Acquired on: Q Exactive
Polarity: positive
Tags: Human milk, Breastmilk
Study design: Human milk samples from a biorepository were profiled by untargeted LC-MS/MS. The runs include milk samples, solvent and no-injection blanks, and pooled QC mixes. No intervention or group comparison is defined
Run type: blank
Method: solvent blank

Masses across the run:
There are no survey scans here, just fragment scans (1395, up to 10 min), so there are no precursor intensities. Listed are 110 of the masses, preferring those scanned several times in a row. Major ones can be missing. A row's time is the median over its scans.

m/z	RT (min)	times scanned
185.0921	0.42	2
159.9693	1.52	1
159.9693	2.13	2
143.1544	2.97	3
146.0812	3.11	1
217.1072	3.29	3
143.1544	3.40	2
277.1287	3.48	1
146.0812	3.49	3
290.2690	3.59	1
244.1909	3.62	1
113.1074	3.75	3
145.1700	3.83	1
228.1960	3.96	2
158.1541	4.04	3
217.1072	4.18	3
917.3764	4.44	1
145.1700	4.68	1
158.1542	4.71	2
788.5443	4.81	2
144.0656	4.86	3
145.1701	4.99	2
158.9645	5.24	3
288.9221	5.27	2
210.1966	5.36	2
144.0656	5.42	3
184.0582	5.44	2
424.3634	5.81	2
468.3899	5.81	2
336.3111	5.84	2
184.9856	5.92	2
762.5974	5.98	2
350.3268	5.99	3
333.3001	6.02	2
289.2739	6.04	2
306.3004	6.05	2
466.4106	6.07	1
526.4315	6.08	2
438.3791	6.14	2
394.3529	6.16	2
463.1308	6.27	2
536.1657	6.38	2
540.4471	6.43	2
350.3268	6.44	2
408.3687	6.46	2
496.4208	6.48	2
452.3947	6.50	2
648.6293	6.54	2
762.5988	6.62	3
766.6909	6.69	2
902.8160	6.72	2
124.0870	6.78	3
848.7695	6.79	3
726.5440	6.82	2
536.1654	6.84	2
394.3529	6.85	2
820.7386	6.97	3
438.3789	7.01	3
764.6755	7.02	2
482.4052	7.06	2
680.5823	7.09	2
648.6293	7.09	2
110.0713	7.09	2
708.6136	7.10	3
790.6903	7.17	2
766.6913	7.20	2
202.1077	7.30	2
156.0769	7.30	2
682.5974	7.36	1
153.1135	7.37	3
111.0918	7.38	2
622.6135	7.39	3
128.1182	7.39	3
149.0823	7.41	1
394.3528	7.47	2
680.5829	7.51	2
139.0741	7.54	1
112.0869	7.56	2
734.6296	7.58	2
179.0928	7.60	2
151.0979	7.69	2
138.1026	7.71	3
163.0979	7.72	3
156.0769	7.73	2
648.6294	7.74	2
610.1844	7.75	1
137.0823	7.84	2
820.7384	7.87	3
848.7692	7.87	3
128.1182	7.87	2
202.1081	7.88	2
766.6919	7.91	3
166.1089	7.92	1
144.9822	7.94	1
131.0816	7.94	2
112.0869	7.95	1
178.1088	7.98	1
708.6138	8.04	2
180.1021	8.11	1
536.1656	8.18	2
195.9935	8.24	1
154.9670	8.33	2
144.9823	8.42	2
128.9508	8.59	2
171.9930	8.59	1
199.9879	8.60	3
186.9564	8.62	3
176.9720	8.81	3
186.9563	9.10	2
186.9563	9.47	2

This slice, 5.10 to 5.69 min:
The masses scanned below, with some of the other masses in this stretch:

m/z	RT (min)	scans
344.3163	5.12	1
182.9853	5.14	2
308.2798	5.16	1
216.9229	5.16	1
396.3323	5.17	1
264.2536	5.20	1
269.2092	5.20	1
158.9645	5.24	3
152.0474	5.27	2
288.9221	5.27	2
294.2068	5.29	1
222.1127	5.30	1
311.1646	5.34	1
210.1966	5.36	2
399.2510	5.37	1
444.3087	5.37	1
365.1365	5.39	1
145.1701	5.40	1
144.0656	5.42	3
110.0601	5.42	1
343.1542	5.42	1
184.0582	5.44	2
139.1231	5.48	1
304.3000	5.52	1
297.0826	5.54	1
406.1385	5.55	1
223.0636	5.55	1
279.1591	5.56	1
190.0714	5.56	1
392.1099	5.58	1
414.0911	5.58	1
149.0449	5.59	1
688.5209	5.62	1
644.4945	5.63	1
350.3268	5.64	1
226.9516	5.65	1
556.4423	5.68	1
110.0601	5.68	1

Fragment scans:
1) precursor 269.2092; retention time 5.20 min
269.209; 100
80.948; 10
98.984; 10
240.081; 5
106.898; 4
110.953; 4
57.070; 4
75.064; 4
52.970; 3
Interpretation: The ion is C14H30NaO3+. Another ion of the same compound would help confirm this.

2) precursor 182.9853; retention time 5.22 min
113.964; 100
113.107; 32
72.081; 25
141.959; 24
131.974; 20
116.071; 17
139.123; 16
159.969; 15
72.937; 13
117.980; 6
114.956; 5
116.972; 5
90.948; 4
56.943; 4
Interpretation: Reads as inorganic or metal-containing ion.

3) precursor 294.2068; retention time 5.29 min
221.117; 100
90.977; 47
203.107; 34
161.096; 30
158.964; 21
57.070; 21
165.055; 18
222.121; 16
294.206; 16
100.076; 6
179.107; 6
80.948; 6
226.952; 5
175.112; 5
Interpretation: Ion formula probably C17H28NO3+. Another ion of the same compound would help confirm this.
Assigned peaks: 294.206 = precursor; 221.117 = C13H17O3+; 179.107 = C11H15O2+; 175.112 = C12H15O+; 165.055 = C9H9O3+; 161.096 = C11H13O+; 57.070 = C4H9+

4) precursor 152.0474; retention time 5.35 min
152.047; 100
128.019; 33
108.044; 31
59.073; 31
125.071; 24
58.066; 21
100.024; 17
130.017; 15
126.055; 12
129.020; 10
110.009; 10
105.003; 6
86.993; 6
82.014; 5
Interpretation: The ion is C6H11KNO+. Another ion of the same compound would help confirm this.

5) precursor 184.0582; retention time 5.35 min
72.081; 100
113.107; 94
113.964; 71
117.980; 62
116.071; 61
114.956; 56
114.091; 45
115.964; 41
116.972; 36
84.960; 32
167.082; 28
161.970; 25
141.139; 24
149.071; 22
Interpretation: Ion formula probably C6H11NNaO4+. Much of the strong signal is not assigned to this ion.

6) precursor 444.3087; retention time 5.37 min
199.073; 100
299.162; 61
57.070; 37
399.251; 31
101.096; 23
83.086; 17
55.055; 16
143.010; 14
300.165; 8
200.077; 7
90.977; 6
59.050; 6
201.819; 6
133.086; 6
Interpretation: C20H47NO7P+; most likely C20H43O7P as [M+NH4]+. No structure assigned.
Assigned peaks: 399.251 = C18H40O7P+; 299.162 = C12H28O6P+; 199.073 = C6H16O5P+; 143.010 = C2H8O5P+; 133.086 = C6H13O3+; 101.096 = C6H13O+; 83.086 = C6H11+; 59.050 = C3H7O+; 57.070 = C4H9+; 55.055 = C4H7+

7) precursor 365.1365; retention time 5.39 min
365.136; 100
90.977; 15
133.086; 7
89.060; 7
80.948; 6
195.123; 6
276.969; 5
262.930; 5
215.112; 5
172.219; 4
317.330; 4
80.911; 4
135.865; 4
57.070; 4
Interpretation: Ion formula probably C20H22NaO5+. Another ion of the same compound would help confirm this.

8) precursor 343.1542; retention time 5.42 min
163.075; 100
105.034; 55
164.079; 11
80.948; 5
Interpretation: Tentatively Di(propylene glycol) dibenzoate, CC(COCC(C)OC(=O)c1ccccc1)OC(=O)c1ccccc1 (C20H22O5, [M+H]+).
Candidates for C20H22O5 [M+H]+, with the chance of each: Di(propylene glycol) dibenzoate, CC(COCC(C)OC(=O)c1ccccc1)OC(=O)c1ccccc1, p=0.61; 2-(2-benzoyloxypropoxy)propyl benzoate, CC(COC(=O)c1ccccc1)OCC(C)OC(=O)c1ccccc1, p=0.11; 3-(3-benzoyloxypropoxy)propyl benzoate, O=C(OCCCOCCCOC(=O)c1ccccc1)c1ccccc1, p=0.10; 2-(1-benzoyloxypropan-2-yloxy)propyl benzoate, CC(COC(=O)c1ccccc1)OC(C)COC(=O)c1ccccc1, p=0.09; none of these, p=0.09
Assigned peaks: 163.075 = C10H11O2+; 105.034 = C7H5O+

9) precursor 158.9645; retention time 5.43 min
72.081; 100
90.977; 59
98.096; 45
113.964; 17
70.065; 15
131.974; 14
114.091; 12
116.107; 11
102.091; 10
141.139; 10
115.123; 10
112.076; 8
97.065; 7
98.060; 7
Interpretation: Reads as salt cluster ion. A better scan would help confirm this.

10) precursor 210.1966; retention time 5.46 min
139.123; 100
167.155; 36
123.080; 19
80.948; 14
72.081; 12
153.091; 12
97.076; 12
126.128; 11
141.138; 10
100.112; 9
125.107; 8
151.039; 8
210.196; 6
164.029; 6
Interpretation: Ion formula probably C12H24N3+.
Assigned peaks: 210.196 = precursor; 167.155 = C10H19N2+; 141.138 = C8H17N2+; 139.123 = C8H15N2+; 126.128 = C8H16N+; 125.107 = C7H13N2+; 100.112 = C6H14N+; 97.076 = C5H9N2+; 72.081 = C4H10N+

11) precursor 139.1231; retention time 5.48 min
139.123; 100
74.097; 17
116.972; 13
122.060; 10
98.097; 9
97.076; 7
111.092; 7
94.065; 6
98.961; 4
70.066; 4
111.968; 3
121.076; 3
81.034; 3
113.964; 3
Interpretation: Ion formula probably C8H15N2+.
Assigned peaks: 139.123 = precursor; 111.092 = C6H11N2+; 98.097 = C6H12N+; 97.076 = C5H9N2+; 94.065 = C6H8N+; 74.097 = C4H12N+; 70.066 = C4H8N+

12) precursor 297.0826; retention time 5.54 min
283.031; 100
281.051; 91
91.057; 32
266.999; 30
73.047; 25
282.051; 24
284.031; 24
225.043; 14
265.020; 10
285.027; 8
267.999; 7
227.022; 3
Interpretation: Probably not a sample metabolite as such: iron adduct ion, FeC10H25O4S+.

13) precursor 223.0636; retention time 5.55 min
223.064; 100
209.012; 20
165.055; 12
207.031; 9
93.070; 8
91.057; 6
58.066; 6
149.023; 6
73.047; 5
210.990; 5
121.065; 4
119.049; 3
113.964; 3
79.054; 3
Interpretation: Low-mass fragments fit 121.065 C8H9O+, 93.070 C7H9+, 79.054 C6H7+, 58.066 C3H8N+. No formula scored well. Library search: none.

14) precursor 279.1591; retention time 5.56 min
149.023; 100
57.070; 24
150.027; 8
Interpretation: C16H23O4+; most likely C16H22O4 as [M+H]+. No structure assigned.
Assigned peaks: 149.023 = C8H5O3+; 57.070 = C4H9+

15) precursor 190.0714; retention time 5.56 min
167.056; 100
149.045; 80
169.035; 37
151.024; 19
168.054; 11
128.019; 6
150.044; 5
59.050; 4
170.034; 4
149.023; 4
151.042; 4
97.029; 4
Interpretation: Reads as siloxane background ion.

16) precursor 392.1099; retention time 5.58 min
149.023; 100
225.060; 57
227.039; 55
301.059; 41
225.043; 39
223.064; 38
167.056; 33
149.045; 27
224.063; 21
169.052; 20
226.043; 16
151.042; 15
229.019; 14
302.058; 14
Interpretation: Low-mass fragments fit 149.045 C5H9O5+. No formula scored well. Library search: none.

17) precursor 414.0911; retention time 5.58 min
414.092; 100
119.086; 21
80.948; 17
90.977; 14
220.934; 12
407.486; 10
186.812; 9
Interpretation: Reads as inorganic or metal-containing ion.

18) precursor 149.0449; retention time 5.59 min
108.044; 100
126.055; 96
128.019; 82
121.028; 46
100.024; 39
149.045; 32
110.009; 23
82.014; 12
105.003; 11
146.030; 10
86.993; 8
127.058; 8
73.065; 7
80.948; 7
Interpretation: Low-mass fragments fit 126.055 C6H8NO2+, 73.065 C4H9O+. No formula scored well. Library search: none.

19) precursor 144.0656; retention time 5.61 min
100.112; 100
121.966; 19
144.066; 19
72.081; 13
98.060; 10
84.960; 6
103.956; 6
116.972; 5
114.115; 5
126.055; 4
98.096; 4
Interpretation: Ion formula probably C6H10NO3+. Another ion of the same compound would help confirm this. Much of the strong signal is not assigned to this ion.

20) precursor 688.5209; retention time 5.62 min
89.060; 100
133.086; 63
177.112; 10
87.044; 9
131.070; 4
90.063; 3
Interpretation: C34H74NO12+; most likely C34H70O12 as [M+NH4]+. No structure assigned.
Candidates for C34H70O12 [M+NH4]+, with the chance of each: CCCCCCCCCCCCOCCOCCOCCOCCOCCOCCOCCOCCOCCOCCOCCO, p=0.36; CCCCCCCCCCC(C)OCCOCCOCCOCCOCCOCCOCCOCCOCCOCCOCCO (in silico), p=0.04; none of these, p=0.60
Assigned peaks: 177.112 = C8H17O4+; 133.086 = C6H13O3+; 131.070 = C6H11O3+; 89.060 = C4H9O2+; 87.044 = C4H7O2+

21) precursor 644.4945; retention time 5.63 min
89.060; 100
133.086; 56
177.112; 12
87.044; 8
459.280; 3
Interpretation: C32H70NO11+; most likely C32H66O11 as [M+NH4]+. No structure assigned. Likely class: Organooxygen compounds.
Candidates for C32H66O11 [M+NH4]+, with the chance of each: CCCCCCCCCCCCOCCOCCOCCOCCOCCOCCOCCOCCOCCOCCO, p=0.37; CC(C)CC(C)CC(CC(C)C)OCCOCCOCCOCCOCCOCCOCCOCCOCCOCCO, p=0.06; CCCCCCCCCCC(C)OCCOCCOCCOCCOCCOCCOCCOCCOCCOCCO (in silico), p=0.04; none of these, p=0.53
Assigned peaks: 177.112 = C8H17O4+; 133.086 = C6H13O3+; 89.060 = C4H9O2+; 87.044 = C4H7O2+

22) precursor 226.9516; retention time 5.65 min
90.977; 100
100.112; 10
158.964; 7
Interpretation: Reads as salt cluster ion.

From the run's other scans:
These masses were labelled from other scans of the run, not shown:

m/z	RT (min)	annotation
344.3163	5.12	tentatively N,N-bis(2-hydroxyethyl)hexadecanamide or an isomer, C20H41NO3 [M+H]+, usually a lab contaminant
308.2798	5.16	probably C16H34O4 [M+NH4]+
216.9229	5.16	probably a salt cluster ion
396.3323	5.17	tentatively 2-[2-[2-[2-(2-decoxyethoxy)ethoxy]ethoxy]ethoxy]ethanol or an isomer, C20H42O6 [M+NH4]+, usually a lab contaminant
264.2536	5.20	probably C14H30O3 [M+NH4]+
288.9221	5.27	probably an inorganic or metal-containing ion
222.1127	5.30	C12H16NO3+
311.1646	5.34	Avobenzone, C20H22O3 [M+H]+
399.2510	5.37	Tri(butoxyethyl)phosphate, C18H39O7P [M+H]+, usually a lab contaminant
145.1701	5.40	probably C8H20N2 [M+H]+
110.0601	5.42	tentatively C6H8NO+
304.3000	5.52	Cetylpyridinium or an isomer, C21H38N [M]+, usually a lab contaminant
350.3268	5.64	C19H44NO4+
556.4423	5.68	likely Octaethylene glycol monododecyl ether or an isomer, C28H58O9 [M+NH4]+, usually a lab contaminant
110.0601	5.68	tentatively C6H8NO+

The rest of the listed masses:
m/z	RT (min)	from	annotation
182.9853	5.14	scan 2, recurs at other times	probably an inorganic or metal-containing ion (perhaps background, or a peak's tail)
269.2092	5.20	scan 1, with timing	probably [M+Na]+ of the molecule that gives 264.2536 (C14H30O3)
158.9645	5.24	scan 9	probably a salt cluster ion
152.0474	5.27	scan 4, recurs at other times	probably C6H11KNO+ (perhaps background, or a peak's tail)
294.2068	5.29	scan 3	tentatively C17H28NO3+
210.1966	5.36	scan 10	tentatively C12H24N3+
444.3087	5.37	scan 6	probably C20H43O7P [M+NH4]+
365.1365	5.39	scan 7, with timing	probably [M+Na]+ of the molecule that gives 343.1542 (tentatively Di(propylene glycol) dibenzoate), usually a lab contaminant
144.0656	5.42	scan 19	tentatively C6H10NO3+ (the spectrum may be mixed)
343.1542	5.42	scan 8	tentatively Di(propylene glycol) dibenzoate, C20H22O5 [M+H]+, usually a lab contaminant
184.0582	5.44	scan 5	tentatively C6H11NNaO4+ (the spectrum may be mixed)
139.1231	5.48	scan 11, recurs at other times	tentatively C8H15N2+ (perhaps background, or a peak's tail)
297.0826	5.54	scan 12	probably an iron adduct ion
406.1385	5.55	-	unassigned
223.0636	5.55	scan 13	unassigned
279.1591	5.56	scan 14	probably C16H22O4 [M+H]+
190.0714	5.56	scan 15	probably a siloxane background ion
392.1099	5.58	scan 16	unassigned
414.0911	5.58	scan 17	probably an inorganic or metal-containing ion
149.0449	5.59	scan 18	unassigned
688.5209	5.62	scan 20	probably C34H70O12 [M+NH4]+
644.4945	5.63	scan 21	probably C32H66O11 [M+NH4]+
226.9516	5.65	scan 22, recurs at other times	probably a salt cluster ion (perhaps background, or a peak's tail)

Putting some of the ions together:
- At 5.20 min, 2 masses probably come from one molecule, C14H30O3: 264.2536 [M+NH4]+ and 269.2092 [M+Na]+.
- At 5.42 min, 2 masses probably come from one molecule, tentatively Di(propylene glycol) dibenzoate (C20H22O5), usually a lab contaminant: 343.1542 [M+H]+ and 365.1365 [M+Na]+.